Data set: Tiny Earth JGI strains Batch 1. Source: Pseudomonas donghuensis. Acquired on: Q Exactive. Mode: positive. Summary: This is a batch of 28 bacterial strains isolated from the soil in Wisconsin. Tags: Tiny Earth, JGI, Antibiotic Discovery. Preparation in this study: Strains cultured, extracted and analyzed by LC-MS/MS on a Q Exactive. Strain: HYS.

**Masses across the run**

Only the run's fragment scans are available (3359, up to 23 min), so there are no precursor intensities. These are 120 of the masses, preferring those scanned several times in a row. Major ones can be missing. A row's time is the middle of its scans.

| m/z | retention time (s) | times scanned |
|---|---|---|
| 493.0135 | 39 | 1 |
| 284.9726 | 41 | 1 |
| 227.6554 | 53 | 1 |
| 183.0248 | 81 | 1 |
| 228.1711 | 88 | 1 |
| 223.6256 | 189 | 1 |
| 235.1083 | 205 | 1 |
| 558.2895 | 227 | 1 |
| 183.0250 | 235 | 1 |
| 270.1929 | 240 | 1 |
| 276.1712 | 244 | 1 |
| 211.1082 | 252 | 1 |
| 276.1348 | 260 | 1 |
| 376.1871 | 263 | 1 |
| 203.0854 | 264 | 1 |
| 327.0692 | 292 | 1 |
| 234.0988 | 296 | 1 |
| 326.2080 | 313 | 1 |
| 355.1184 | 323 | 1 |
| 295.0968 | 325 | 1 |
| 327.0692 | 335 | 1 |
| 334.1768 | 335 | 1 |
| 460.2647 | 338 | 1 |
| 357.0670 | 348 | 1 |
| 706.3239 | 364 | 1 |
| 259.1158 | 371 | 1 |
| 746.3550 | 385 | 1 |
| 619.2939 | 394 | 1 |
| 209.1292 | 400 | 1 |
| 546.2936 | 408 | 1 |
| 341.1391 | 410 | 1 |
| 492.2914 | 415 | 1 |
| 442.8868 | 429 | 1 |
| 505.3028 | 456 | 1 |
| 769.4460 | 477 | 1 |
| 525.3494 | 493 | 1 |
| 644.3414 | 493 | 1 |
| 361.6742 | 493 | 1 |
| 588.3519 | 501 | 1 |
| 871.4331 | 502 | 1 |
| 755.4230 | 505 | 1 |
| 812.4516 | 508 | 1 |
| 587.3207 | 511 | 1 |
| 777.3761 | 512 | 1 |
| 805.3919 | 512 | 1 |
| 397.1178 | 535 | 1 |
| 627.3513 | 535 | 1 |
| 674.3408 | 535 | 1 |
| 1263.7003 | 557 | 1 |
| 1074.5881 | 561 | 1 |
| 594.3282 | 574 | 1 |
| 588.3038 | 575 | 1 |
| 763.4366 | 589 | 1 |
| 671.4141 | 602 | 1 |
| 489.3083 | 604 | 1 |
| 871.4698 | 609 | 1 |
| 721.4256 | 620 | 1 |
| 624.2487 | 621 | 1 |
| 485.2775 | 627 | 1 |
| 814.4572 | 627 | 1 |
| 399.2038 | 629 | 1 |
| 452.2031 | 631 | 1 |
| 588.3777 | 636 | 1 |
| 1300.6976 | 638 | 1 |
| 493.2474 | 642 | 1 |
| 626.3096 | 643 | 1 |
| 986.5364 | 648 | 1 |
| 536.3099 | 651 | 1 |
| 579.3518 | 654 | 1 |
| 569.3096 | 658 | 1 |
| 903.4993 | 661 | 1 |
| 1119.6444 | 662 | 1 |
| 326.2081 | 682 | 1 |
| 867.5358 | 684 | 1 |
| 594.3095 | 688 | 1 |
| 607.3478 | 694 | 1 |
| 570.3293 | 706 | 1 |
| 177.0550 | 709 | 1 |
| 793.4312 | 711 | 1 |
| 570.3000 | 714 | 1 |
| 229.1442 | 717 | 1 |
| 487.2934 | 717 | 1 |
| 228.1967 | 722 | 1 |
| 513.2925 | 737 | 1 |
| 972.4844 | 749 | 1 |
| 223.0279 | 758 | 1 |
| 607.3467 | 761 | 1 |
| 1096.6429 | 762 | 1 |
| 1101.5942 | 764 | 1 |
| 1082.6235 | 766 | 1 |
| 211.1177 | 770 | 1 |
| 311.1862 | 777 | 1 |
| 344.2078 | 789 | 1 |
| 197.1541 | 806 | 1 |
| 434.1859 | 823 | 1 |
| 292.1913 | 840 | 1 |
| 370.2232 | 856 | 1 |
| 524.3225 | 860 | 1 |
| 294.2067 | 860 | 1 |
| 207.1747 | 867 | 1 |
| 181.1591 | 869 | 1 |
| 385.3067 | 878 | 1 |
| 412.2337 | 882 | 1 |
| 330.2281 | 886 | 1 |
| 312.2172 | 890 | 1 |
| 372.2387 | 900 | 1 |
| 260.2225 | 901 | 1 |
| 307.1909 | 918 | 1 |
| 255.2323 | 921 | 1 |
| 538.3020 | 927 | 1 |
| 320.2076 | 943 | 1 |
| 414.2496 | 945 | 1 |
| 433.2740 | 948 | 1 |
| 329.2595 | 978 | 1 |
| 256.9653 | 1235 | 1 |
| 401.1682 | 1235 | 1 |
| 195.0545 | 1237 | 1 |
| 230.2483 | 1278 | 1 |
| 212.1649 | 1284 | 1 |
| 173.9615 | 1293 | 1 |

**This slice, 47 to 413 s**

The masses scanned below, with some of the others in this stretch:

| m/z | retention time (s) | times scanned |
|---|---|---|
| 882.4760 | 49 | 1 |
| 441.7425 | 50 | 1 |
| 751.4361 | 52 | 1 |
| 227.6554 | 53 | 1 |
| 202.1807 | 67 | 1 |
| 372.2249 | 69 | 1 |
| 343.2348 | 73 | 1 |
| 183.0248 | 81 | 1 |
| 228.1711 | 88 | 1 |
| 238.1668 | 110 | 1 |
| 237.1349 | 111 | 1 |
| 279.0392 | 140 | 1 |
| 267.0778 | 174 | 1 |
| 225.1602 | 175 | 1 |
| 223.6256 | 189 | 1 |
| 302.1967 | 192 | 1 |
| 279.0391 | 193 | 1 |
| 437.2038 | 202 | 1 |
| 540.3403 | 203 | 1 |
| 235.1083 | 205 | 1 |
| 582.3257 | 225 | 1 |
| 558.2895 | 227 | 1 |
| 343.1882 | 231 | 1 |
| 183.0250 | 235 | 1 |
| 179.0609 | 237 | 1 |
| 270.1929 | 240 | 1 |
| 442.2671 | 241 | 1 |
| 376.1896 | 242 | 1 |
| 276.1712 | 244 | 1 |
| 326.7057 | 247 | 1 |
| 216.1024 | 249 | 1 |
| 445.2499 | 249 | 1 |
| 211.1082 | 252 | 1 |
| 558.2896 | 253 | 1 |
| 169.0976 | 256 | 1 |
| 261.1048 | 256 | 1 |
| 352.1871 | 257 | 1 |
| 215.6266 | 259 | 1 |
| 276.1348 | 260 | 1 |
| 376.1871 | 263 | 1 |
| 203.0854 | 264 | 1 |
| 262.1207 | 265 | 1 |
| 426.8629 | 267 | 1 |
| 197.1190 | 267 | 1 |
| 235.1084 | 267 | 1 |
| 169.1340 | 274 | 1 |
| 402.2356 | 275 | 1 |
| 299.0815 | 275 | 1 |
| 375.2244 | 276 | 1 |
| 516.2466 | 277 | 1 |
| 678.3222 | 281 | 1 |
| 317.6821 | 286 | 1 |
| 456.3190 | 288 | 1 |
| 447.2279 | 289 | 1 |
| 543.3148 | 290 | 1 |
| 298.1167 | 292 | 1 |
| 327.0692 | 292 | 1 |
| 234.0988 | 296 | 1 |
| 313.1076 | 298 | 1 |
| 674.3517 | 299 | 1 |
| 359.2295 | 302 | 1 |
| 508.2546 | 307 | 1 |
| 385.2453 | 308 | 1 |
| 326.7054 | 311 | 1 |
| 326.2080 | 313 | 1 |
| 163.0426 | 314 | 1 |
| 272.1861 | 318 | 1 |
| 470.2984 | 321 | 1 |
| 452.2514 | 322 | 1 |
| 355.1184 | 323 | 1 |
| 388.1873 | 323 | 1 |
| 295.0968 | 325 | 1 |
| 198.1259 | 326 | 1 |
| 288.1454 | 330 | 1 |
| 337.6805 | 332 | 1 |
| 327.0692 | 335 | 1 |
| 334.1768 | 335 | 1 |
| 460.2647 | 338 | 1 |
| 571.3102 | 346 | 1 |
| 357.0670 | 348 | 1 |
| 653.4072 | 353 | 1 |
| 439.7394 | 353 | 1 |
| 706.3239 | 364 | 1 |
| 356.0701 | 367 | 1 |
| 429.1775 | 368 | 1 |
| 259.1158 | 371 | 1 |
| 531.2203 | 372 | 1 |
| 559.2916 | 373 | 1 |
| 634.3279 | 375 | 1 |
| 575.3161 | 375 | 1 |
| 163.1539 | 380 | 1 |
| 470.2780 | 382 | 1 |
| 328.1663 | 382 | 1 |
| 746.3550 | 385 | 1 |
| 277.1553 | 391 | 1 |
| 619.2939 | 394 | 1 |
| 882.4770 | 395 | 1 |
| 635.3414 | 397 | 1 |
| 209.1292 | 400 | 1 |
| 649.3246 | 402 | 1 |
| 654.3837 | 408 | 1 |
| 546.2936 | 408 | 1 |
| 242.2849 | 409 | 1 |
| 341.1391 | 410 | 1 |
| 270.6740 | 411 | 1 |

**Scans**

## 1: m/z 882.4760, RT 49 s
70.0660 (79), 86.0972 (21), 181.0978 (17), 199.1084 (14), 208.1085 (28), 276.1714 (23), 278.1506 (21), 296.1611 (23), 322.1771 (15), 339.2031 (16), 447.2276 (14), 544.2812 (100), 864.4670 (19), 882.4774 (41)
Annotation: Losses from the precursor: H2O to 864.4670. No confident formula. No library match.

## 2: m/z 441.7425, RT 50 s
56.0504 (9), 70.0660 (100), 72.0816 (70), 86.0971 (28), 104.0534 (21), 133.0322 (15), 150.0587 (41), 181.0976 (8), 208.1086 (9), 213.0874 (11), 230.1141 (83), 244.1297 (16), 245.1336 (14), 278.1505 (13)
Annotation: By mass alone: 86.0971 C5H12N+. Commonly read as 86.0971 (leucine or isoleucine immonium), though other structures fit. No confident formula. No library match.

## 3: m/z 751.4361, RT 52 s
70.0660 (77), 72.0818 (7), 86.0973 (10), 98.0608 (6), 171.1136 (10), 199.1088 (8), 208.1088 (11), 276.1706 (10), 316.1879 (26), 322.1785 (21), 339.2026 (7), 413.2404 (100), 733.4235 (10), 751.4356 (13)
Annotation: Likely formula C35H58N8O10 ([M+H]+, ion C35H59N8O10+). Estimated probability 0.89. Likely class: Polypeptides.
Peak assignments: 70.0660 C4H8N+; 72.0818 C4H10N+; 86.0973 C5H12N+; 98.0608 C5H8NO+; 171.1136 C8H15N2O2+; 199.1088 C9H15N2O3+; 208.1088 C10H14N3O2+; 316.1879 C14H26N3O5+; 322.1785 C17H20N7+; 339.2026 C15H31O8+; 751.4356 precursor

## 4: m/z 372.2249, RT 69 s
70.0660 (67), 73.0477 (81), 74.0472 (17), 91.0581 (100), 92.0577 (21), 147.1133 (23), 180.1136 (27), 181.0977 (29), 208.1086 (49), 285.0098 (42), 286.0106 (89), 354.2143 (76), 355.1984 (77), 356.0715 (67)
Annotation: Likely formula C16H29N5O5 ([M+H]+, ion C16H30N5O5+). A better scan would help confirm this. Estimated probability 0.93.
Peak assignments: 70.0660 C4H8N+; 147.1133 C6H15N2O2+; 180.1136 C9H14N3O+; 181.0977 C9H13N2O2+; 208.1086 C10H14N3O2+; 354.2143 C16H28N5O4+ loss of H2O; 355.1984 C16H27N4O5+ loss of NH3
Ranked candidates for C16H29N5O5 [M+H]+: Gln-Pro-Lys, NCCCCC(NC(=O)C1CCCN1C(=O)C(N)CCC(N)=O)C(=O)O, p=0.21; not listed, p=0.79

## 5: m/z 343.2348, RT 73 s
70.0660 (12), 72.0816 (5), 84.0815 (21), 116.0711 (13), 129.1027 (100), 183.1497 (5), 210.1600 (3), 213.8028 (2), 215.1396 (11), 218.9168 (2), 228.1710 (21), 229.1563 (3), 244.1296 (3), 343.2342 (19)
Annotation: [M+H]+ of C16H30N4O4; a weak lead is Lys-Val-Pro, CC(C)C(NC(=O)C(N)CCCCN)C(=O)N1CCCC1C(=O)O or something close to it. Estimated probability 0.69. Likely class: Carboxylic acids and derivatives.
Peak assignments: 70.0660 C4H8N+; 72.0816 C4H10N+; 84.0815 C5H10N+; 116.0711 C5H10NO2+; 129.1027 C6H13N2O+; 183.1497 C10H19N2O+; 215.1396 C10H19N2O3+; 228.1710 C11H22N3O2+; 343.2342 precursor

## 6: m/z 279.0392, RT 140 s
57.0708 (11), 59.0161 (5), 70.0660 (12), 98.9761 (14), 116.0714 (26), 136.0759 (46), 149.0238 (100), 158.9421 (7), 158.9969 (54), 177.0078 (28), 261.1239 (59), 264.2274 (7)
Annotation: Losses from the precursor: C6H12O6 to 98.9761. By mass alone: 116.0714 C5H10NO2+. No confident formula. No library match.

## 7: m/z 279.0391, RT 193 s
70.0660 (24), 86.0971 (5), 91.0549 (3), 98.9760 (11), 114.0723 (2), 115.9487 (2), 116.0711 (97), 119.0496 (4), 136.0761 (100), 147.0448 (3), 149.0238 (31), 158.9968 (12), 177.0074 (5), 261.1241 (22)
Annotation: Losses from the precursor: C6H12O6 to 98.9760. By mass alone: 116.0711 C5H10NO2+. No confident formula. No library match.

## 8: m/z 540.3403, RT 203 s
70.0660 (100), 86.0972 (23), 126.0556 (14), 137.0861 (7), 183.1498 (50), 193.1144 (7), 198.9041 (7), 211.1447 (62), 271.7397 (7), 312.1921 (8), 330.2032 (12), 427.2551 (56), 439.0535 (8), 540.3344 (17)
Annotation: [M+H]+ of C26H45N5O7; a weak lead is CCC(C)C(N)C(=O)N1CCCC1C(=O)N1CCCC1C(=O)NC(CC(C)C)C(=O)NC(C(=O)O)C(C)O or something close to it. Estimated probability 0.52.
Peak assignments: 70.0660 C4H8N+; 86.0972 C5H12N+; 126.0556 C6H8NO2+; 183.1498 C10H19N2O+; 211.1447 C11H19N2O2+; 312.1921 C15H26N3O4+; 330.2032 C15H28N3O5+
Ranked candidates for C26H45N5O7 [M+H]+: CCC(C)C(N)C(=O)N1CCCC1C(=O)N1CCCC1C(=O)NC(CC(C)C)C(=O)NC(C(=O)O)C(C)O, p=0.28; CCC(C)C(N)C(=O)N1CCCC1C(=O)N1CCCC1C(=O)NC(C(=O)NC(C(=O)O)C(C)O)C(C)CC (in silico), p=0.03; CC(C)CC(N)C(=O)N1CCCC1C(=O)N1CCCC1C(=O)NC(CC(C)C)C(=O)NC(C(=O)O)C(C)O (in silico), p=0.03; not listed, p=0.66

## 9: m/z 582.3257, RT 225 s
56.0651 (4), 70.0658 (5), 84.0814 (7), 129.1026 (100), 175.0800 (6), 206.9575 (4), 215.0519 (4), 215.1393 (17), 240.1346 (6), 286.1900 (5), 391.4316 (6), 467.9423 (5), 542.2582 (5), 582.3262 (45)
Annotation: Likely formula C26H43N7O8 ([M+H]+, ion C26H44N7O8+). Estimated probability 0.88.
Peak assignments: 70.0658 C4H8N+; 84.0814 C5H10N+; 129.1026 C6H13N2O+; 215.0519 C4H11N2O8+; 215.1393 C10H19N2O3+; 240.1346 C11H18N3O3+; 582.3262 precursor
Ranked candidates for C26H43N7O8 [M+H]+: CC(C)C(NC(=O)C1CCCN1C(=O)C(CCCCN)NC(=O)C(CCC(N)=O)NC(=O)C1CCC(=O)N1)C(=O)O (in silico), p=0.21; not listed, p=0.79

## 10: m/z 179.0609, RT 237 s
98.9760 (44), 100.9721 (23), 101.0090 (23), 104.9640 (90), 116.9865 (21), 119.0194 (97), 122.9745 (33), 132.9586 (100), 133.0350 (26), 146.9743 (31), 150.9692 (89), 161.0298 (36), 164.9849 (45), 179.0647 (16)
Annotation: Ion formula probably C12H7N2+. Possibly formed in the source. Some main peaks are unassigned, so the spectrum may be mixed.

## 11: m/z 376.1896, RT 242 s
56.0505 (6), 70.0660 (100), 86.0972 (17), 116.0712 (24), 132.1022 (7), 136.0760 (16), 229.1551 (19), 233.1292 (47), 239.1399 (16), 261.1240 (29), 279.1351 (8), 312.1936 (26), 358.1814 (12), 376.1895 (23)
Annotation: Likely formula C16H29N3O5S ([M+H]+, ion C16H30N3O5S+). Estimated probability 0.72.
Peak assignments: 56.0505 C3H6N+; 70.0660 C4H8N+; 86.0972 C5H12N+; 116.0712 C5H10NO2+; 132.1022 C6H14NO2+; 136.0760 C8H10NO+; 229.1551 C11H21N2O3+; 233.1292 C13H17N2O2+; 239.1399 C12H19N2O3+; 261.1240 C14H17N2O3+; 279.1351 C14H19N2O4+; 312.1936 C15H26N3O4+ loss of CH4OS; 358.1814 C16H28N3O4S+ loss of H2O; 376.1895 precursor

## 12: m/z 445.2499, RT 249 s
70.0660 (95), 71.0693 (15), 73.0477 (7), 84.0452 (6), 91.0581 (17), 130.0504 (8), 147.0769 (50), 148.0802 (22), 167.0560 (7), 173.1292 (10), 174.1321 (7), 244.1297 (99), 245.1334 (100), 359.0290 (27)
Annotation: Likely formula C19H33N5O7 ([M+H]+, ion C19H34N5O7+). What was isolated is the M+1 isotope of that ion. Estimated probability 0.88.

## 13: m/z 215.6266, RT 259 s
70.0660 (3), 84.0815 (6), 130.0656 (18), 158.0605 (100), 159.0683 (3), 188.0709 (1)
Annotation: No confident formula. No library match.

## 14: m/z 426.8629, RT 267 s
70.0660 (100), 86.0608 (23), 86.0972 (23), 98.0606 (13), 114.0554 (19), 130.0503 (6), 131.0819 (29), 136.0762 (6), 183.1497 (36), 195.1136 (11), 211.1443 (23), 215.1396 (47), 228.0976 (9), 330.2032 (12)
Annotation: By mass alone: 136.0762 C8H10NO+, 131.0819 C5H11N2O2+, 130.0503 C5H8NO3+, 114.0554 C5H8NO2+, 98.0606 C5H8NO+, 86.0972 C5H12N+, 86.0608 C4H8NO+. Commonly read as 86.0972 (leucine or isoleucine immonium), though other structures fit. No confident formula. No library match.

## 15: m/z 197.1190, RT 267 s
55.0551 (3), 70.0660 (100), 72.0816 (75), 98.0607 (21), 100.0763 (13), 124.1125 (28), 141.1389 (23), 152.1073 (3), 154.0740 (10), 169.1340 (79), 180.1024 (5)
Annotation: No confident formula. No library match.

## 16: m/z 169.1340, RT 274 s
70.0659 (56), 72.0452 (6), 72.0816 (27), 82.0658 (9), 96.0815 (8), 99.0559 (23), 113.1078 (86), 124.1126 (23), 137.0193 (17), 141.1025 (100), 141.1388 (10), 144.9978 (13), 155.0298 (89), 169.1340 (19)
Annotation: The ion is C9H17N2O+. Possibly formed in the source. Estimated probability 0.99.
Peak assignments: 70.0659 C4H8N+ loss of C5H9NO; 72.0452 C3H6NO+ loss of C6H11N; 72.0816 C4H10N+ loss of C5H7NO; 82.0658 C5H8N+ loss of C4H9NO; 96.0815 C6H10N+ loss of C3H7NO; 99.0559 C4H7N2O+ loss of C5H10; 113.1078 C6H13N2+ loss of C3H4O; 124.1126 C8H14N+ loss of CH3NO; 141.1025 C7H13N2O+ loss of C2H4; 141.1388 C8H17N2+ loss of CO; 169.1340 precursor

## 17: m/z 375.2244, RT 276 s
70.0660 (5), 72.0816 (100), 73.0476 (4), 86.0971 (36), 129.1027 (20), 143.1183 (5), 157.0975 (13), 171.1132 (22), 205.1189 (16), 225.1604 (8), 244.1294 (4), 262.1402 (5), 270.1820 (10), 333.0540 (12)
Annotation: The ion is C16H31N4O6+. Estimated probability 0.90.
Peak assignments: 70.0660 C4H8N+; 72.0816 C4H10N+; 86.0971 C5H12N+; 129.1027 C6H13N2O+; 143.1183 C7H15N2O+; 157.0975 C7H13N2O2+; 171.1132 C8H15N2O2+; 205.1189 C8H17N2O4+; 225.1604 C12H21N2O2+; 244.1294 C10H18N3O4+; 262.1402 C10H20N3O5+; 270.1820 C13H24N3O3+

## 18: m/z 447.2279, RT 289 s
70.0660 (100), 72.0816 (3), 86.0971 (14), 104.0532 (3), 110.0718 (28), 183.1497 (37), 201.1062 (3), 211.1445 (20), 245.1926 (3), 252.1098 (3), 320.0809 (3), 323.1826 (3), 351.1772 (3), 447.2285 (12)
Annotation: Likely formula C19H34N4O6S ([M+H]+, ion C19H35N4O6S+). Estimated probability 0.97. Likely class: Polypeptides.
Peak assignments: 70.0660 C4H8N+; 86.0971 C5H12N+; 110.0718 C5H8N3+; 183.1497 C10H19N2O+; 211.1445 C11H19N2O2+; 447.2285 precursor
Ranked candidates for C19H34N4O6S [M+H]+: CSCCC(NC(=O)C(CO)NC(=O)C1CCCN1C(=O)C(N)CC(C)C)C(=O)O (in silico), p=0.09; CCC(C)C(N)C(=O)N1CCCC1C(=O)NC(CO)C(=O)NC(CCSC)C(=O)O (in silico), p=0.03; not listed, p=0.88

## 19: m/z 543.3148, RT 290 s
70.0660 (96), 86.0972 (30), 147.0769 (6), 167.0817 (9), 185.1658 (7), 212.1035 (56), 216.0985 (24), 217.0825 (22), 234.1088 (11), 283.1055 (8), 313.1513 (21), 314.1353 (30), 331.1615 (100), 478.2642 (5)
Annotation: Likely formula C24H42N6O8 ([M+H]+, ion C24H43N6O8+). Estimated probability 0.98.
Peak assignments: 70.0660 C4H8N+; 86.0972 C5H12N+; 147.0769 C5H11N2O3+; 167.0817 C8H11N2O2+; 185.1658 C10H21N2O+; 212.1035 C9H14N3O3+; 216.0985 C8H14N3O4+; 217.0825 C8H13N2O5+; 234.1088 C8H16N3O5+; 283.1055 C11H15N4O5+; 313.1513 C13H21N4O5+; 314.1353 C13H20N3O6+; 331.1615 C13H23N4O6+

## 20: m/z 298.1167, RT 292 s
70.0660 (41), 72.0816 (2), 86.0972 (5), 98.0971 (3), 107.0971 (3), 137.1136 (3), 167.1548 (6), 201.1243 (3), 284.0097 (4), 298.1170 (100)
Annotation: The ion is C14H17N3NaO3+. This ion alone may not settle the call. Estimated probability 0.98.
Peak assignments: 70.0660 C4H8N+; 72.0816 C4H10N+; 86.0972 C5H12N+; 98.0971 C6H12N+; 298.1170 precursor

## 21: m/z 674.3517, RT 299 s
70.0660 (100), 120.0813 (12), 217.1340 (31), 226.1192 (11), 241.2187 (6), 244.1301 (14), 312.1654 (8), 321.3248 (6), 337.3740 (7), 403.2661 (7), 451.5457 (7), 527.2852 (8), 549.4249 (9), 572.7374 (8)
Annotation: Likely formula C30H49N7O9 ([M+Na]+, ion C30H49N7NaO9+). This ion alone may not settle the call. Estimated probability 0.71.
Peak assignments: 70.0660 C4H8N+; 120.0813 C8H10N+; 217.1340 C13H17N2O+; 226.1192 C10H16N3O3+; 244.1301 C10H18N3O4+; 321.3248 C19H42N2Na+; 403.2661 C15H36N6NaO5+

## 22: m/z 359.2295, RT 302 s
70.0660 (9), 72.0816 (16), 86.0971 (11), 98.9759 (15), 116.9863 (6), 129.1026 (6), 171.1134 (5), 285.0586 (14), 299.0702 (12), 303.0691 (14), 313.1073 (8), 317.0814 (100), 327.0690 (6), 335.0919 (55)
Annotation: Ion formula probably C16H31N4O5+. This ion alone may not settle the call. Some main peaks are unassigned, so the spectrum may be mixed.

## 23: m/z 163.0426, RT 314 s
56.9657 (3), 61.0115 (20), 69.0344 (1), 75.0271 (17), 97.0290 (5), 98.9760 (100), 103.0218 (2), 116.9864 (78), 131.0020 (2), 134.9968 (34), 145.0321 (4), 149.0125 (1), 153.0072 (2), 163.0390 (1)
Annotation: Ion formula probably C6H11O3S+. Some main peaks are unassigned, so the spectrum may be mixed.

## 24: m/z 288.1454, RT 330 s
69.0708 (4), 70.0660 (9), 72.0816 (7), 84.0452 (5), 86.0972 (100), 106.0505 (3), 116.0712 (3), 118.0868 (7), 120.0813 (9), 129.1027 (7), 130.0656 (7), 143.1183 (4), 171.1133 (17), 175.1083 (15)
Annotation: By mass alone: 171.1133 C8H15N2O2+, 129.1027 C6H13N2O+, 120.0813 C8H10N+, 118.0868 C5H12NO2+, 86.0972 C5H12N+. Commonly read as 86.0972 (leucine or isoleucine immonium), though other structures fit. Formula candidates: C13H22NO6+, score 0.12. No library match.

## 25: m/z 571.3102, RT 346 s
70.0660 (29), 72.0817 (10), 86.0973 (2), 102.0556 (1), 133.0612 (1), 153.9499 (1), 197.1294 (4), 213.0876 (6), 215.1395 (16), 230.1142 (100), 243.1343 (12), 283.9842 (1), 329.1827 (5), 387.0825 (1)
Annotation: No confident formula. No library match.

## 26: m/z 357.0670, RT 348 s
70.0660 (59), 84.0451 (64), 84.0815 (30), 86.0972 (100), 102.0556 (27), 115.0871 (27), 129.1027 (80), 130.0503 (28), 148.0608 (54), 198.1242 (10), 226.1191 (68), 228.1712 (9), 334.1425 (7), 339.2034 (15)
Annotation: By mass alone: 148.0608 C5H10NO4+, 130.0503 C5H8NO3+, 129.1027 C6H13N2O+, 115.0871 C5H11N2O+, 102.0556 C4H8NO2+, 86.0972 C5H12N+, 84.0815 C5H10N+, 84.0451 C4H6NO+. Commonly read as 86.0972 (leucine or isoleucine immonium), 84.0815 (lysine or pipecolate immonium), 84.0451 (glutamate or glutamine fragment), though other structures fit. No confident formula. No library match.

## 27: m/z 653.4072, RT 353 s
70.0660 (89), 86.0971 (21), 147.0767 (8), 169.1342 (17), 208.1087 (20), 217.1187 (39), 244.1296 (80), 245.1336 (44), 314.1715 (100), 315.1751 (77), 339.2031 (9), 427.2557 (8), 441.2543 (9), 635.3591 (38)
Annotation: By mass alone: 169.1342 C9H17N2O+, 147.0767 C5H11N2O3+, 86.0971 C5H12N+. Commonly read as 86.0971 (leucine or isoleucine immonium), though other structures fit. No confident formula. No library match.

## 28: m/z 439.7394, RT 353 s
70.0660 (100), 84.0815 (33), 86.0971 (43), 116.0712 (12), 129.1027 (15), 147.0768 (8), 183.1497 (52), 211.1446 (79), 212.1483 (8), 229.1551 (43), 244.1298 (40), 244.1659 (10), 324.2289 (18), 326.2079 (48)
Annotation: By mass alone: 147.0768 C5H11N2O3+, 129.1027 C6H13N2O+, 116.0712 C5H10NO2+, 86.0971 C5H12N+, 84.0815 C5H10N+. Commonly read as 86.0971 (leucine or isoleucine immonium), 84.0815 (lysine or pipecolate immonium), though other structures fit. No confident formula. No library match.

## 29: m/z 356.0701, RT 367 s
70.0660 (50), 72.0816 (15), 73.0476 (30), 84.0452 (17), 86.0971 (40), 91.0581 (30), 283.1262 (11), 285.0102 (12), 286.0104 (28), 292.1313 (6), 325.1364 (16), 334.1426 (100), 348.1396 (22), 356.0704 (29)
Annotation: By mass alone: 86.0971 C5H12N+, 84.0452 C4H6NO+. Commonly read as 86.0971 (leucine or isoleucine immonium), 84.0452 (glutamate or glutamine fragment), though other structures fit. No confident formula. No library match.

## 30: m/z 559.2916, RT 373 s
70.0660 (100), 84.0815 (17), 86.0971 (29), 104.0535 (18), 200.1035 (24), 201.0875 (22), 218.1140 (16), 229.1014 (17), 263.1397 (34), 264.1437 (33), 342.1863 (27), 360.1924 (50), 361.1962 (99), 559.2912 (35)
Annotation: Ion formula probably C24H43N6O7S+. Estimated probability 0.58.
Peak assignments: 70.0660 C4H8N+; 84.0815 C5H10N+; 86.0971 C5H12N+; 104.0535 C4H10NS+; 200.1035 C8H14N3O3+; 201.0875 C8H13N2O4+; 218.1140 C8H16N3O4+; 263.1397 C14H19N2O3+; 342.1863 C16H28N3O3S+; 361.1962 C20H29N2O2S+; 559.2912 precursor
Ranked candidates for C24H42N6O7S [M+H]+: CCC(C)C(NC(=O)C1CCCN1C(=O)C(N)CCSC)C(=O)NC(CCC(N)=O)C(=O)NC(C)C(=O)O, p=0.09; CCC(C)C(NC(=O)C(CCSC)NC(=O)C1CCCN1C(=O)C(CCC(N)=O)NC(=O)C(C)N)C(=O)O (in silico), p=0.04; not listed, p=0.87

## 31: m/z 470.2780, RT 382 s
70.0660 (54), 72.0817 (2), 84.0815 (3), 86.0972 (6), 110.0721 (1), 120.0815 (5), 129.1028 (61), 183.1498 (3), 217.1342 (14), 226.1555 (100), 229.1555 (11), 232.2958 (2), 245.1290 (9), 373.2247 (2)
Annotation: By mass alone: 129.1028 C6H13N2O+, 120.0815 C8H10N+, 86.0972 C5H12N+. No confident formula. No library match.

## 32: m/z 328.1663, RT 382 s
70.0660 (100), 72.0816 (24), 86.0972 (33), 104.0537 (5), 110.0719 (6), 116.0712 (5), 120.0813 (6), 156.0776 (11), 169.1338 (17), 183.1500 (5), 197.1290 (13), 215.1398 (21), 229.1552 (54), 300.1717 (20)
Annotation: Losses from the precursor: CO to 300.1717. By mass alone: 169.1338 C9H17N2O+, 156.0776 C6H10N3O2+, 120.0813 C8H10N+, 116.0712 C5H10NO2+, 110.0719 C5H8N3+, 86.0972 C5H12N+. Commonly read as 86.0972 (leucine or isoleucine immonium), though other structures fit. No confident formula. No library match.

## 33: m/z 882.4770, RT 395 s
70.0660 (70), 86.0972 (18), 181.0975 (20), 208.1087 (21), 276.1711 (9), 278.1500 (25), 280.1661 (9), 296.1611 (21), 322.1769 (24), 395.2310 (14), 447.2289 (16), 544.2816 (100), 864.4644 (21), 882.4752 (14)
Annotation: By mass alone: 86.0972 C5H12N+. Commonly read as 86.0972 (leucine or isoleucine immonium), though other structures fit. No confident formula. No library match.

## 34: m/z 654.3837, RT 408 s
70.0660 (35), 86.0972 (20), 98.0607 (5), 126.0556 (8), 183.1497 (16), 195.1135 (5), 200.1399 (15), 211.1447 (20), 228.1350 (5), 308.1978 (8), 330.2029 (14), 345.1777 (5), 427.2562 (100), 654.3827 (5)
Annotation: [M+H]+ of C30H51N7O9; a weak lead is CCC(C)C(NC(=O)C(N)CC(N)=O)C(=O)N1CCCC1C(=O)N1CCCC1C(=O)NC(CC(C)C)C(=O)NC(C(=O)O)C(C)O or something close to it. Estimated probability 0.52.
Peak assignments: 70.0660 C4H8N+; 86.0972 C5H12N+; 98.0607 C5H8NO+; 126.0556 C6H8NO2+; 183.1497 C10H19N2O+; 195.1135 C10H15N2O2+; 200.1399 C9H18N3O2+; 211.1447 C11H19N2O2+; 228.1350 C10H18N3O3+; 308.1978 C16H26N3O3+; 330.2029 C15H28N3O5+; 345.1777 C14H25N4O6+; 427.2562 C20H35N4O6+; 654.3827 precursor

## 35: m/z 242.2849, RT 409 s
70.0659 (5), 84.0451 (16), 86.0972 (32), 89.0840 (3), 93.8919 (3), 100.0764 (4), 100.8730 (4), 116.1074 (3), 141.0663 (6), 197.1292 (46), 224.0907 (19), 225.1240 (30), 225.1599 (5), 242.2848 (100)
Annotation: Ion formula probably C16H36N+.

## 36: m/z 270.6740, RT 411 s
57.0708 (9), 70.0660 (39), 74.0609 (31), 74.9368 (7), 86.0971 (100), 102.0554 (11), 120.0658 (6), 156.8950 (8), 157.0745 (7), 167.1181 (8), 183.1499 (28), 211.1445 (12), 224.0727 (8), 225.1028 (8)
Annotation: No confident formula. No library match.

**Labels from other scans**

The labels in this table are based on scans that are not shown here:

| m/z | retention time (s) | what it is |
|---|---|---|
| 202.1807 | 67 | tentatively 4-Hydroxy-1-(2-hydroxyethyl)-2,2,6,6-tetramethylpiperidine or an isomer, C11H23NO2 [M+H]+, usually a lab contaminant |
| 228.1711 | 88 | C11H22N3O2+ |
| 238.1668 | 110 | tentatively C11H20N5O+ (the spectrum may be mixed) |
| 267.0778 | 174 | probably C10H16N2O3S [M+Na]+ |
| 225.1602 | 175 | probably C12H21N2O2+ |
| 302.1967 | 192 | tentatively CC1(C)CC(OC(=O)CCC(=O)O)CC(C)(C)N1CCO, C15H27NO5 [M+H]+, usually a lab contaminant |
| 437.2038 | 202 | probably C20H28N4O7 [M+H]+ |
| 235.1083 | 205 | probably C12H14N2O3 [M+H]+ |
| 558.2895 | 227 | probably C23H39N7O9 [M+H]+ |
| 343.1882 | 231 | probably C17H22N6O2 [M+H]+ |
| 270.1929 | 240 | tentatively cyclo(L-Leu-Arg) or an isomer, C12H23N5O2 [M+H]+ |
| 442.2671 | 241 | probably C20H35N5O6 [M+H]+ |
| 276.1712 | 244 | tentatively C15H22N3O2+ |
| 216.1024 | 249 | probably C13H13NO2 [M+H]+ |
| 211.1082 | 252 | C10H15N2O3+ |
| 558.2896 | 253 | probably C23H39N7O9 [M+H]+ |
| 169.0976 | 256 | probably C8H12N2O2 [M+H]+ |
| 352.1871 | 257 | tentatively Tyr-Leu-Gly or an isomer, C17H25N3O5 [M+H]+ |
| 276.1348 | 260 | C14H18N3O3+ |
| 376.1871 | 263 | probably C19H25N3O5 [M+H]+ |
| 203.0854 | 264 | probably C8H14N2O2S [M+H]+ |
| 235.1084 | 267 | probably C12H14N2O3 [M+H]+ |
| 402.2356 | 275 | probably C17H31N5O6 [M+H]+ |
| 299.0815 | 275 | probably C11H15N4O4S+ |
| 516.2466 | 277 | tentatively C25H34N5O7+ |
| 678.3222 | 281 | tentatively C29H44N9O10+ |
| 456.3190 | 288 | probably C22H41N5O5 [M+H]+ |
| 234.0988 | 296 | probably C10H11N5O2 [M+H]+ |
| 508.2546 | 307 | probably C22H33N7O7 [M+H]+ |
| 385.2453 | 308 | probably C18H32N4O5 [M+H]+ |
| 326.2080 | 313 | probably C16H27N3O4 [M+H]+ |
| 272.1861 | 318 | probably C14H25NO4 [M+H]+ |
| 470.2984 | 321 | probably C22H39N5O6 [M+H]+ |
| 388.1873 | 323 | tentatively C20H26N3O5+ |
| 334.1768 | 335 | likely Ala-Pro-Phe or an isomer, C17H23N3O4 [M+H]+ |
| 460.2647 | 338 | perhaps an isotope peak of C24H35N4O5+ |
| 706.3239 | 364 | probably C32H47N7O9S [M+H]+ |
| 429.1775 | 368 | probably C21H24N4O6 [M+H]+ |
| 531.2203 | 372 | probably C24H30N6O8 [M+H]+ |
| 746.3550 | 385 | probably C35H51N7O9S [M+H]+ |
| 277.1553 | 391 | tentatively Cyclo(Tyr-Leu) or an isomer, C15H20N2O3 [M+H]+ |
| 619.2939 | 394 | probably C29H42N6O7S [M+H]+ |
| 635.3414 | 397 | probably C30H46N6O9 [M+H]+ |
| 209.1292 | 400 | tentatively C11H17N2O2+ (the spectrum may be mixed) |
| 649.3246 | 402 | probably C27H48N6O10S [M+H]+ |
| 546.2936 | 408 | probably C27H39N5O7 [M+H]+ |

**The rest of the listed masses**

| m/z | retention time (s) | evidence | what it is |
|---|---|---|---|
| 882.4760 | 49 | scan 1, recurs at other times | unassigned (perhaps background, or a peak's tail) |
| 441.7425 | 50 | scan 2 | unassigned |
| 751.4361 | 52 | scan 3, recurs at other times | probably C35H58N8O10 [M+H]+ (perhaps background, or a peak's tail) |
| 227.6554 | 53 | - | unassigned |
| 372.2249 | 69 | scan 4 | probably C16H29N5O5 [M+H]+ |
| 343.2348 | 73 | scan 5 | tentatively Lys-Val-Pro or an isomer, C16H30N4O4 [M+H]+ |
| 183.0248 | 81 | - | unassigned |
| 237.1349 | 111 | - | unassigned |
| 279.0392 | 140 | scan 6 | unassigned |
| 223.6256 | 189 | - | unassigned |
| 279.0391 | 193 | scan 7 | unassigned |
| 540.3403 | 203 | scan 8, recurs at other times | tentatively CCC(C)C(N)C(=O)N1CCCC1C(=O)N1CCCC1C(=O)NC(CC(C)C)C(=O)NC(C(=O)O)C(C)O or an isomer, C26H45N5O7 [M+H]+ (perhaps background, or a peak's tail) |
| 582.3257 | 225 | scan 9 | probably C26H43N7O8 [M+H]+ |
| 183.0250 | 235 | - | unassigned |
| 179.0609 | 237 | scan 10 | tentatively C12H7N2+ (the spectrum may be mixed) |
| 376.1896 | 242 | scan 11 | probably C16H29N3O5S [M+H]+ |
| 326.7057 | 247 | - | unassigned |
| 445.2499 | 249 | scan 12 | perhaps an isotope peak of C19H34N5O7+ |
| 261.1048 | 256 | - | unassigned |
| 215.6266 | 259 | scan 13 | unassigned |
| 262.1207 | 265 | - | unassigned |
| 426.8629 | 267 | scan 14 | unassigned |
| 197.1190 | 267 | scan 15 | unassigned |
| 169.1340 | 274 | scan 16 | C9H17N2O+ |
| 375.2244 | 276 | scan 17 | C16H31N4O6+ |
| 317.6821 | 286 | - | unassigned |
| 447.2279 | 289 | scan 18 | probably C19H34N4O6S [M+H]+ |
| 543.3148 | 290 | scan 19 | probably C24H42N6O8 [M+H]+ |
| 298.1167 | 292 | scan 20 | probably C14H17N3NaO3+ |
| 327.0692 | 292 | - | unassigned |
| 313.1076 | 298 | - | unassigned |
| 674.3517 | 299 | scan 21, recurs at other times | probably C30H49N7O9 [M+Na]+ (perhaps background, or a peak's tail) |
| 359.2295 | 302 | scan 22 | tentatively C16H31N4O5+ (the spectrum may be mixed) |
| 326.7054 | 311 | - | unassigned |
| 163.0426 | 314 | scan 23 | tentatively C6H11O3S+ (the spectrum may be mixed) |
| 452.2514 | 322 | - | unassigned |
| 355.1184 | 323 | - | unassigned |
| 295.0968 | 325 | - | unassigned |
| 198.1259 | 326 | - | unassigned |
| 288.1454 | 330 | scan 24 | unassigned |
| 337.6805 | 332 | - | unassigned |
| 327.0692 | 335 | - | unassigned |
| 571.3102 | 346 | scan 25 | unassigned |
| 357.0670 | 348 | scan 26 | unassigned |
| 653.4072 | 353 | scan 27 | unassigned |
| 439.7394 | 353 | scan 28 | unassigned |
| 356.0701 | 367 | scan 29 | unassigned |
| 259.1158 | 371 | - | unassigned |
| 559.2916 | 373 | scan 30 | tentatively C24H43N6O7S+ |
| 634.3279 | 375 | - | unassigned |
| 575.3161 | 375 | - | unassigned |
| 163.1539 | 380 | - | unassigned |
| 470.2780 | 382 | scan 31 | unassigned |
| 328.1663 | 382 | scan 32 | unassigned |
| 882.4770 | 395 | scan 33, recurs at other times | unassigned (perhaps background, or a peak's tail) |
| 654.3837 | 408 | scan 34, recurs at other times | tentatively CCC(C)C(NC(=O)C(N)CC(N)=O)C(=O)N1CCCC1C(=O)N1CCCC1C(=O)NC(CC(C)C)C(=O)NC(C(=O)O)C(C)O or an isomer, C30H51N7O9 [M+H]+ (perhaps background, or a peak's tail) |
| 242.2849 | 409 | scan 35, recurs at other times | tentatively C16H36N+ (perhaps background, or a peak's tail) |
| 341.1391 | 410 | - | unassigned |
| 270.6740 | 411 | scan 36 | unassigned |